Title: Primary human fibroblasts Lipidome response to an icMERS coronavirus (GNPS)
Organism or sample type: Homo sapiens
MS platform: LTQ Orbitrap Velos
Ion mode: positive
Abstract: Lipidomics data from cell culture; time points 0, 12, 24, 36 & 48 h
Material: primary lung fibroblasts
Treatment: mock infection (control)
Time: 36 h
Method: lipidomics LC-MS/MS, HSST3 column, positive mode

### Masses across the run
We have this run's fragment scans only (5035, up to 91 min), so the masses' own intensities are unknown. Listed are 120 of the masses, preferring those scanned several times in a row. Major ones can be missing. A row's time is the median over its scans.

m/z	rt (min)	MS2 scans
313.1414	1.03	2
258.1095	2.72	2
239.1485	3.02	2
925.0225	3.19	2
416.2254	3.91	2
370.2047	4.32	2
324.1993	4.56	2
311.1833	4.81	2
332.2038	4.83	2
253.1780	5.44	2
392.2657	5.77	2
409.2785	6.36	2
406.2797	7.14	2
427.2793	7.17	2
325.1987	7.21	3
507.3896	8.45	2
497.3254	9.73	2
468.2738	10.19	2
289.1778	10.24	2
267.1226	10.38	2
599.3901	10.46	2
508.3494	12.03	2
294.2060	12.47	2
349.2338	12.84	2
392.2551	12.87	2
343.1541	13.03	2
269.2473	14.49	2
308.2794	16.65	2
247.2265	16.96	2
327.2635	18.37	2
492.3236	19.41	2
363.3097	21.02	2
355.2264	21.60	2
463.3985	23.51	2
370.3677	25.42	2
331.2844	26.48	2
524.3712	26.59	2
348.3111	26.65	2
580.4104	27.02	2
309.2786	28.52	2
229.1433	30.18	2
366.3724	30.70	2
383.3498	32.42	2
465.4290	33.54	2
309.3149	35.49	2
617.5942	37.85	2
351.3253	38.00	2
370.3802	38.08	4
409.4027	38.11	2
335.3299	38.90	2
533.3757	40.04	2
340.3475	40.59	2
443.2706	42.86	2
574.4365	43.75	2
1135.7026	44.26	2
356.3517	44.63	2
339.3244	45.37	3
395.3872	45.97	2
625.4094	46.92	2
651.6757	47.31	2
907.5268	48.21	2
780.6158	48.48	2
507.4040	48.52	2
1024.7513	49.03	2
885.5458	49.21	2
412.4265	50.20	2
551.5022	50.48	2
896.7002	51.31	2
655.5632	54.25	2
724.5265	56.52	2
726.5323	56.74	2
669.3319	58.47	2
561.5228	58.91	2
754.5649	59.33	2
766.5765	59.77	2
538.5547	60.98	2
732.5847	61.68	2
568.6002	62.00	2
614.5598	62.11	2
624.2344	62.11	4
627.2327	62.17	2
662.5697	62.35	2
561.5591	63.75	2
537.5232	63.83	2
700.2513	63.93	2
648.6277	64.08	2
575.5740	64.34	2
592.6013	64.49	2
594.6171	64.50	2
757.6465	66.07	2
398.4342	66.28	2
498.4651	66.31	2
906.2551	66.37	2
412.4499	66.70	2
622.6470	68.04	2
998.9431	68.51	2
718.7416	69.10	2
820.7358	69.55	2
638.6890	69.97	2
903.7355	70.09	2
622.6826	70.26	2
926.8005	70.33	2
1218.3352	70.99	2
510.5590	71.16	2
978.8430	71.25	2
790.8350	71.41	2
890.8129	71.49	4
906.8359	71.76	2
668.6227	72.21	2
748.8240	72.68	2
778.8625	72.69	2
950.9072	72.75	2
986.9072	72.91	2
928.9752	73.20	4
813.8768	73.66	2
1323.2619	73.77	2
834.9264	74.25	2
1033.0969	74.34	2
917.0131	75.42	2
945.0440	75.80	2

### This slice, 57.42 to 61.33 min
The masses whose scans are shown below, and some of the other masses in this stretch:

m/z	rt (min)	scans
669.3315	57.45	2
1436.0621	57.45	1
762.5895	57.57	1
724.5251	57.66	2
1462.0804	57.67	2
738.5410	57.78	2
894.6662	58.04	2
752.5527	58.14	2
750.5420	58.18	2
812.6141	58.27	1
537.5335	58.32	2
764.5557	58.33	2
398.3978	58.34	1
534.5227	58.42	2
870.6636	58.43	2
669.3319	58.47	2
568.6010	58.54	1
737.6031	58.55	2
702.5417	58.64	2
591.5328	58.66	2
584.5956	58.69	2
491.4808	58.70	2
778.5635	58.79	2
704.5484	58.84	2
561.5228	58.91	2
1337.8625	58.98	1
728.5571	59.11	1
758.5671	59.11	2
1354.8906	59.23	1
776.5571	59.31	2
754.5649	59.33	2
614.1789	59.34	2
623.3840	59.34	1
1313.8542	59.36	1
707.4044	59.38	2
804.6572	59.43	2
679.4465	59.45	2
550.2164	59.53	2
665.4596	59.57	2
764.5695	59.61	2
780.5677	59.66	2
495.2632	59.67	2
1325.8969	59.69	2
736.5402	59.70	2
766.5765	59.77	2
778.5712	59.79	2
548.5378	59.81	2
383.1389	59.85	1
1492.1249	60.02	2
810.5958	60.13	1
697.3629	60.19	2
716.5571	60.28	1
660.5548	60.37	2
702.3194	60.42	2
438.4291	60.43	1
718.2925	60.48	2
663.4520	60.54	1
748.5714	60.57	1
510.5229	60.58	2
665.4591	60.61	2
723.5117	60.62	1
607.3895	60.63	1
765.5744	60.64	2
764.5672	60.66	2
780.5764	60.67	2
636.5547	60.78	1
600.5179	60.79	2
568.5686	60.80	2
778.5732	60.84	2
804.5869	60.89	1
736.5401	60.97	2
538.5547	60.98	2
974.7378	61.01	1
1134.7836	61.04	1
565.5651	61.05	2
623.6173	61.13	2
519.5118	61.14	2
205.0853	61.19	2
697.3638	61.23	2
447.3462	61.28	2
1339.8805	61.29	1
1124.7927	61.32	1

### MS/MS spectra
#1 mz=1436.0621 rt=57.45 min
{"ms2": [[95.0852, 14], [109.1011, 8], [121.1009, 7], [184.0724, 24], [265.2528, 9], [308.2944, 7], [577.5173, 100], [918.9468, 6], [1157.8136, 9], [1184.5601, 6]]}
Small ions: 121.1009 C9H13+, 109.1011 C8H13+, 95.0852 C7H11+.

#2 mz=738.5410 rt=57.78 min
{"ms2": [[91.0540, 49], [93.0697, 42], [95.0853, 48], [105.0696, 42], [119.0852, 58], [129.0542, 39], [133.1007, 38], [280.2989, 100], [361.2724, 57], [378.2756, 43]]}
The ion is C42H77NO7P+. Estimated probability 1.00. Likely class: Glycerophospholipids.
Assigned peaks: 378.2756: C19H41NO4P+ | 361.2724: C23H37O3+ | 280.2989: C19H38N+ | 133.1007: C10H13+ | 129.0542: C6H9O3+ | 119.0852: C9H11+ | 105.0696: C8H9+ | 95.0853: C7H11+ | 93.0697: C7H9+ | 91.0540: C7H7+

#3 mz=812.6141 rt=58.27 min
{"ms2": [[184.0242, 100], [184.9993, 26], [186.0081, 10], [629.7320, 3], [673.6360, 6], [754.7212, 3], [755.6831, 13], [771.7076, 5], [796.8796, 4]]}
A weak lead: PC 38:3, C46H86NO8P, [M+H]+. Estimated probability 0.51.
Assigned peaks: 186.0081: C7H7O4P+• | 184.9993: C7H6O4P+ | 184.0242: C7H6NO5+

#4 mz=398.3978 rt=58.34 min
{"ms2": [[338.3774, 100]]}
C25H52NO2+; most likely C25H51NO2 as [M+H]+. No structure assigned. Estimated probability 0.97.
Assigned peaks: 338.3774: C23H48N+

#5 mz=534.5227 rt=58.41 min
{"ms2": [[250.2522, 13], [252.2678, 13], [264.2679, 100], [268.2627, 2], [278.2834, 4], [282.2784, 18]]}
The fragments point to ceramide: Cer 18:1;O2/17:0, C35H69NO3, [M+H-H2O]+.
Assigned peaks: 282.2784: C18H36NO+ | 264.2679: C18H34N+ | 252.2678: C17H34N+ | 250.2522: C17H32N+

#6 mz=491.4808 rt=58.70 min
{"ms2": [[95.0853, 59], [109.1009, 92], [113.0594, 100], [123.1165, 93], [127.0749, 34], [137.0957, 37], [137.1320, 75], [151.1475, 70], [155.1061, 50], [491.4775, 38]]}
Ion formula probably C33H63O2+. Estimated probability 0.79.
Assigned peaks: 491.4775: C33H63O2+ precursor | 155.1061: C9H15O2+ | 151.1475: C11H19+ | 137.1320: C10H17+ | 137.0957: C9H13O+ | 127.0749: C7H11O2+ | 123.1165: C9H15+ | 113.0594: C6H9O2+ | 109.1009: C8H13+ | 95.0853: C7H11+

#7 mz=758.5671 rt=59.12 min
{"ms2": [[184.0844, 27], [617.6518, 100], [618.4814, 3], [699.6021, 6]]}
Ion formula probably C42H81NO8P+. This scan alone may not settle the call. Some main peaks are unassigned, so the spectrum may be mixed.

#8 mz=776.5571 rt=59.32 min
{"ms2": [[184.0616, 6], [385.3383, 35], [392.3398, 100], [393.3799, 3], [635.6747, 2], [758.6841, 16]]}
The ion is C45H79NO7P+. Estimated probability 0.98. Likely class: Glycerophospholipids. This scan alone may not settle the call.

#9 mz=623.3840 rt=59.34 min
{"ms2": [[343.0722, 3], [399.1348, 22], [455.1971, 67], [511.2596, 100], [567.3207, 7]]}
Candidate ion formulas, none certain: C38H56O5P+ 0.13.

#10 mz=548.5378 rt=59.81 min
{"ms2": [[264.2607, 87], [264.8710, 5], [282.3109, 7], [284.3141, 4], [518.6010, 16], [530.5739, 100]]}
The ion is C36H70NO2+. This scan alone may not settle the call. Some main peaks are unassigned, so the spectrum may be mixed.

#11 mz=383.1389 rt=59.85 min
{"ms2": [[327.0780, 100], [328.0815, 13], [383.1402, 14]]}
C22H24O4P+; most likely C22H23O4P as [M+H]+. No structure assigned. This scan alone may not settle the call. Estimated probability 0.89.
Ranked candidates for C22H23O4P [M+H]+: 25% (2-tert-butylphenyl) diphenyl phosphate, CC(C)(C)c1ccccc1OP(=O)(Oc1ccccc1)Oc1ccccc1 | 18% (4-tert-butylphenyl) diphenyl phosphate, CC(C)(C)c1ccc(OP(=O)(Oc2ccccc2)Oc2ccccc2)cc1 | 57% none of these
Assigned peaks: 383.1402: C22H24O4P+ precursor | 327.0780: C18H16O4P+

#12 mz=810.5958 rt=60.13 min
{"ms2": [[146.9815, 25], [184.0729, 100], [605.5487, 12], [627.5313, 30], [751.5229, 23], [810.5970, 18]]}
The ion is C44H86NNaO8P+. Estimated probability 0.95.
Assigned peaks: 810.5970: C44H86NNaO8P+ precursor | 751.5229: C41H77NaO8P+ | 146.9815: C2H5NaO4P+

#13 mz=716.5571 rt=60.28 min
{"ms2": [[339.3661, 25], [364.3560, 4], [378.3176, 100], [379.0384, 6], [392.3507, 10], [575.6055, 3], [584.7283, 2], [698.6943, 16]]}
The ion is C40H79NO7P+. This scan alone may not settle the call.

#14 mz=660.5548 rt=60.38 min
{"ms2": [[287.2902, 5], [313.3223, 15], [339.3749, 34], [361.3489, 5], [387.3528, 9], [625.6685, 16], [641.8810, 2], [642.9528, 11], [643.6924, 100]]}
The ion is C41H74NO5+. This scan alone may not settle the call. Some main peaks are unassigned, so the spectrum may be mixed.

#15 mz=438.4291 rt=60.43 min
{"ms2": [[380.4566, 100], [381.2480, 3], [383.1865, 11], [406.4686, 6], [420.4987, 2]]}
Ion formula probably C28H56NO2+. This scan alone may not settle the call. Some main peaks are unassigned, so the spectrum may be mixed.

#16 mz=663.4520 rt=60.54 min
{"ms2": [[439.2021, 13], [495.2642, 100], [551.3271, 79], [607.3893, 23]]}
Likely Tris(2,4-di-tert-butylphenyl)phosphate, CC(C)(C)c1ccc(OP(=O)(Oc2ccc(C(C)(C)C)cc2C(C)(C)C)Oc2ccc(C(C)(C)C)cc2C(C)(C)C)c(C(C)(C)C)c1 or a close isomer (C42H63O4P, [M+H]+). Estimated probability 0.75. Likely class: Organic phosphoric acids and derivatives.
Ranked candidates for C42H63O4P [M+H]+: 40% Tris(2,4-di-tert-butylphenyl)phosphate, CC(C)(C)c1ccc(OP(=O)(Oc2ccc(C(C)(C)C)cc2C(C)(C)C)Oc2ccc(C(C)(C)C)cc2C(C)(C)C)c(C(C)(C)C)c1 | 4% tris(3,5-ditert-butylphenyl) phosphate, CC(C)(C)c1cc(OP(=O)(Oc2cc(C(C)(C)C)cc(C(C)(C)C)c2)Oc2cc(C(C)(C)C)cc(C(C)(C)C)c2)cc(C(C)(C)C)c1 | 56% none of these
Assigned peaks: 607.3893: C38H56O4P+ | 551.3271: C34H48O4P+ | 495.2642: C30H40O4P+ | 439.2021: C26H32O4P+

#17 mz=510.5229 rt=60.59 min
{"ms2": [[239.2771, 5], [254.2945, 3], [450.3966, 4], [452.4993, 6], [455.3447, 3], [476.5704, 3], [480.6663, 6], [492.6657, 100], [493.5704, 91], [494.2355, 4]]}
Ion formula probably C33H68NO2+. This scan alone may not settle the call.

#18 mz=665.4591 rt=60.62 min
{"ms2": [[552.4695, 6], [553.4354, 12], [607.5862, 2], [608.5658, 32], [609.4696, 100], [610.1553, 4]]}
The ion is C42H64O4P+. The selected precursor is its M+2 isotope peak.

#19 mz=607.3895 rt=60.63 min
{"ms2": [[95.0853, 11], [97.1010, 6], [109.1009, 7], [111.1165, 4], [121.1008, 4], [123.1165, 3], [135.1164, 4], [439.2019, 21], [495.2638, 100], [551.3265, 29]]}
C38H56O4P+; most likely C38H55O4P as [M+H]+. No structure assigned. Estimated probability 0.81.
Ranked candidates for C38H55O4P [M+H]+: 15% CC(C)(C)c1ccc(OP(=O)(Oc2ccc(C(C)(C)C)cc2C(C)(C)C)Oc2ccc(C(C)(C)C)cc2C(C)(C)C)cc1 (in silico) | 6% (2-tert-butylphenyl) bis(2,4-ditert-butylphenyl) phosphate, CC(C)(C)c1ccc(OP(=O)(Oc2ccccc2C(C)(C)C)Oc2ccc(C(C)(C)C)cc2C(C)(C)C)c(C(C)(C)C)c1 | 79% none of these
Assigned peaks: 551.3265: C34H48O4P+ | 495.2638: C30H40O4P+ | 439.2019: C26H32O4P+ | 121.1008: C9H13+ | 109.1009: C8H13+ | 97.1010: C7H13+ | 95.0853: C7H11+

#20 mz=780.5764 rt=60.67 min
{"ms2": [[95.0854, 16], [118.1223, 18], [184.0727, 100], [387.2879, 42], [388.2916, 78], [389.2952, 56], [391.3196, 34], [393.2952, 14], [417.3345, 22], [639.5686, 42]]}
Small ions: 118.1223 C6H16NO+, 95.0854 C7H11+.

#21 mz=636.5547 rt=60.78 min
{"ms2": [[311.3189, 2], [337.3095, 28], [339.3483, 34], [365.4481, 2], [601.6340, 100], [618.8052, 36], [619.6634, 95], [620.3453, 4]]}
Reads as inorganic or metal-containing ion. Estimated probability 0.80.

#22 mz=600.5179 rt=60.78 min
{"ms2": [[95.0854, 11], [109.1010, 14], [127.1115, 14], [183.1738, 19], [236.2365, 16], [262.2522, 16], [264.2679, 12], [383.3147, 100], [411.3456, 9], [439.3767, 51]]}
[M+NH4]+ of TG 32:0, C35H66O6 (rule-based lipid annotation). Sum composition; the individual chains are not resolved.
Assigned peaks: 439.3767: C27H51O4+ | 411.3456: C25H47O4+ | 383.3147: C23H43O4+ | 264.2679: C18H34N+ | 262.2522: C18H32N+ | 236.2365: C16H30N+ | 183.1738: C12H23O+ | 127.1115: C8H15O+ | 109.1010: C8H13+ | 95.0854: C7H11+

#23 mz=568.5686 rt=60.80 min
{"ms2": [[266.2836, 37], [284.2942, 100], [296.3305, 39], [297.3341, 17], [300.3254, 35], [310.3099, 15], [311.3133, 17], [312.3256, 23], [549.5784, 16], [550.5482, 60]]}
Reads as inorganic or metal-containing ion. This scan alone may not settle the call. Estimated probability 0.71.

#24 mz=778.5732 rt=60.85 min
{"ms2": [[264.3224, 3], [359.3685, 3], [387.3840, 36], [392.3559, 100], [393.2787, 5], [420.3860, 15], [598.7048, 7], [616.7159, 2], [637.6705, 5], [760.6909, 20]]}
The ion is C45H81NO7P+. Estimated probability 0.97. Likely class: Glycerophospholipids. This scan alone may not settle the call.
Assigned peaks: 393.2787: C27H37O2+ | 387.3840: C24H51O3+

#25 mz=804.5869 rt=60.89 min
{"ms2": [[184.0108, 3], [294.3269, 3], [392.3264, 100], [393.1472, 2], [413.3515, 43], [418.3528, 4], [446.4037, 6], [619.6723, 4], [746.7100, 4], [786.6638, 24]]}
The ion is C47H83NO7P+. Estimated probability 0.94. Likely class: Glycerophospholipids. This scan alone may not settle the call.
Assigned peaks: 392.3264: C21H47NO3P+

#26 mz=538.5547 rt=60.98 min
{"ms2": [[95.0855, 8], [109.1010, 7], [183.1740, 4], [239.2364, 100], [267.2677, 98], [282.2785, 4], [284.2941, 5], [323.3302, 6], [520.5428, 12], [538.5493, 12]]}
C35H72NO2+; most likely C35H71NO2 as [M+H]+. No structure assigned. Estimated probability 0.77.
Assigned peaks: 538.5493: C35H72NO2+ precursor | 520.5428: C35H70NO+ | 323.3302: C22H43O+ | 284.2941: C18H38NO+ | 267.2677: C18H35O+ | 239.2364: C16H31O+ | 183.1740: C12H23O+ | 109.1010: C8H13+ | 95.0855: C7H11+

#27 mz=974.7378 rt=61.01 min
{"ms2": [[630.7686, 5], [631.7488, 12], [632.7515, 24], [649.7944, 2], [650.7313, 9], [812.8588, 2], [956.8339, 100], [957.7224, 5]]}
Ion formula probably C54H102NO13+. The selected precursor is its M+2 isotope peak.

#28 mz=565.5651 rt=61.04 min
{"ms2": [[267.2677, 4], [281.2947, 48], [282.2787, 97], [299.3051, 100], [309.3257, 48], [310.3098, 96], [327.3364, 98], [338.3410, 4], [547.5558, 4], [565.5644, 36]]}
Tentatively N-[2-(hexadecanoylamino)ethyl]octadecanamide, CCCCCCCCCCCCCCCCCC(=O)NCCNC(=O)CCCCCCCCCCCCCCC or a related isomer (C36H72N2O2, [M+H]+). Estimated probability 0.52.
Ranked candidates for C36H72N2O2 [M+H]+: 42% N-[2-(hexadecanoylamino)ethyl]octadecanamide, CCCCCCCCCCCCCCCCCC(=O)NCCNC(=O)CCCCCCCCCCCCCCC | 58% none of these
Assigned peaks: 565.5644: C36H73N2O2+ precursor | 547.5558: C36H71N2O+ | 327.3364: C20H43N2O+ | 310.3098: C20H40NO+ | 309.3257: C20H41N2+ | 299.3051: C18H39N2O+ | 282.2787: C18H36NO+ | 281.2947: C18H37N2+ | 267.2677: C18H35O+

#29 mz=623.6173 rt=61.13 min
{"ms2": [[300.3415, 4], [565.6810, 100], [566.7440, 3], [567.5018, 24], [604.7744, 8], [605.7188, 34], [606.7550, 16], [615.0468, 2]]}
Reads as inorganic or metal-containing ion. This scan alone may not settle the call. Estimated probability 0.78.

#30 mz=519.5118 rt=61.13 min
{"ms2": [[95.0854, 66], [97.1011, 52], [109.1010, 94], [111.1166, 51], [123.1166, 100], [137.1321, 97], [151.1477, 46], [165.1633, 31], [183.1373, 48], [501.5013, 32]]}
C35H67O2+; most likely C35H66O2 as [M+H]+. No structure assigned. Estimated probability 0.81.
Ranked candidates for C35H66O2 [M+H]+: 12% CCCCCCCCCCCCCCCCCCCCCCCCCCCCCCC1=CC(C)OC1=O (in silico) | 88% none of these
Assigned peaks: 501.5013: C35H65O+ | 183.1373: C11H19O2+ | 165.1633: C12H21+ | 151.1477: C11H19+ | 137.1321: C10H17+ | 123.1166: C9H15+ | 111.1166: C8H15+ | 109.1010: C8H13+ | 97.1011: C7H13+ | 95.0854: C7H11+

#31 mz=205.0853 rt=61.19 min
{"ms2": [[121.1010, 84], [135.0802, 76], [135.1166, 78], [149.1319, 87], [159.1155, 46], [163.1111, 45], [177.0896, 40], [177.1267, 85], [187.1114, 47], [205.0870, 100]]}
The ion is C12H13O3+.

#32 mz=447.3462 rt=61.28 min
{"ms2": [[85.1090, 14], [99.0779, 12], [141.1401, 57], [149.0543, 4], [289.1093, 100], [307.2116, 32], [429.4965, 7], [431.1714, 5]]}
Ion formula probably C28H47O4+. This scan alone may not settle the call. Some main peaks are unassigned, so the spectrum may be mixed.

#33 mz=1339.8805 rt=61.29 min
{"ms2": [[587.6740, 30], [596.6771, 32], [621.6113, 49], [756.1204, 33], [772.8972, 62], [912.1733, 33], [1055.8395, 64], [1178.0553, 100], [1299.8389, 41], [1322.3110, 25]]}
Ion formula probably C68H127N2O23+. This ion alone may not settle the call. Some main peaks are unassigned, so the spectrum may be mixed.

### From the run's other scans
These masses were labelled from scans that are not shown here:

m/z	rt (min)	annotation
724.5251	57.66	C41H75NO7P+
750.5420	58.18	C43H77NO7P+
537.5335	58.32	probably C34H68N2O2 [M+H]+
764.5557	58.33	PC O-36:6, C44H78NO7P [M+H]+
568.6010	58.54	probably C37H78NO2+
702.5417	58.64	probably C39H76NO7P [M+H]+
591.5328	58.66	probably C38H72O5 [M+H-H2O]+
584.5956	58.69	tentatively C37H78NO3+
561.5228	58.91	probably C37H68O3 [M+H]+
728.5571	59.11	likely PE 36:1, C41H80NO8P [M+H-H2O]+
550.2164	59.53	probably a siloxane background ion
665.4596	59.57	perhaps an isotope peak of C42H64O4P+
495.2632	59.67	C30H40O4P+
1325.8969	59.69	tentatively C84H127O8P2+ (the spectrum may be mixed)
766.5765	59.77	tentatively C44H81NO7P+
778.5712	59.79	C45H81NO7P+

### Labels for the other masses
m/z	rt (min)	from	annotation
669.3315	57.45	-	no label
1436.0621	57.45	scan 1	no label
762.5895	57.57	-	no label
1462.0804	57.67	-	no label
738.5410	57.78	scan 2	C42H77NO7P+
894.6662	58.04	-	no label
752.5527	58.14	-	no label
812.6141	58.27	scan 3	tentatively PC 38:3, C46H86NO8P [M+H]+
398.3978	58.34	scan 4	probably C25H51NO2 [M+H]+
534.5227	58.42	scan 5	Cer 18:1;O2/17:0, C35H69NO3 [M+H-H2O]+
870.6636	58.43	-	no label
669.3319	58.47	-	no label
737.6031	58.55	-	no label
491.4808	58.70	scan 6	tentatively C33H63O2+
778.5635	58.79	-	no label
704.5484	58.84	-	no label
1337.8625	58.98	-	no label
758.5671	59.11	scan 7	tentatively C42H81NO8P+ (the spectrum may be mixed)
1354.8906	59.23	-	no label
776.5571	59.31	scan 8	probably C45H79NO7P+
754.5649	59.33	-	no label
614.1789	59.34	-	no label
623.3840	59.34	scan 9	no label
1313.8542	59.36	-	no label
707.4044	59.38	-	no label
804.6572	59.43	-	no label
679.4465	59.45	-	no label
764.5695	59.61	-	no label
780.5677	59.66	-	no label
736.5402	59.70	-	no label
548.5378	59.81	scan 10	probably C36H70NO2+ (the spectrum may be mixed)
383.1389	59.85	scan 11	probably C22H23O4P [M+H]+
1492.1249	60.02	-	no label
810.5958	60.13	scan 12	C44H86NNaO8P+
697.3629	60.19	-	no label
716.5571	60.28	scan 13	probably C40H79NO7P+
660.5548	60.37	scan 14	probably C41H74NO5+ (the spectrum may be mixed)
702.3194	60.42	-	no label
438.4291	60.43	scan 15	tentatively C28H56NO2+ (the spectrum may be mixed)
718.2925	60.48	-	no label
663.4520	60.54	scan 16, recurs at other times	likely Tris(2,4-di-tert-butylphenyl)phosphate or an isomer, C42H63O4P [M+H]+, usually a lab contaminant (perhaps background, or a peak's tail)
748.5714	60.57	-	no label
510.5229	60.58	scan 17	tentatively C33H68NO2+
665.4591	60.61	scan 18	perhaps an isotope peak of C42H64O4P+
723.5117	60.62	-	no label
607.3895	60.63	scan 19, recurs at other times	probably C38H55O4P [M+H]+ (perhaps background, or a peak's tail)
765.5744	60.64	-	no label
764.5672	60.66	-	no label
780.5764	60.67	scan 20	no label
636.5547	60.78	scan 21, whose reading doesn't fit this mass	no label
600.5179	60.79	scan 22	TG 32:0, C35H66O6 [M+NH4]+
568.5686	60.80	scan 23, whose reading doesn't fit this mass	no label
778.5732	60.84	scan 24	probably C45H81NO7P+
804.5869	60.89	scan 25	probably C47H83NO7P+
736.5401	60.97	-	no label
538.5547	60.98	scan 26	probably C35H71NO2 [M+H]+
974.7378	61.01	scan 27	perhaps an isotope peak of C54H102NO13+
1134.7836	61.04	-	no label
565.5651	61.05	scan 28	tentatively N-[2-(hexadecanoylamino)ethyl]octadecanamide or an isomer, C36H72N2O2 [M+H]+, usually a lab contaminant
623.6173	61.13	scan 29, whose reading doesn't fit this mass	no label
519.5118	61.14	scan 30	probably C35H66O2 [M+H]+
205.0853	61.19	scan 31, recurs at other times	probably C12H13O3+ (perhaps background, or a peak's tail)
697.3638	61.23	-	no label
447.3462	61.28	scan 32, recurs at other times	tentatively C28H47O4+ (the spectrum may be mixed) (perhaps background, or a peak's tail)
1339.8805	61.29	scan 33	tentatively C68H127N2O23+ (the spectrum may be mixed)
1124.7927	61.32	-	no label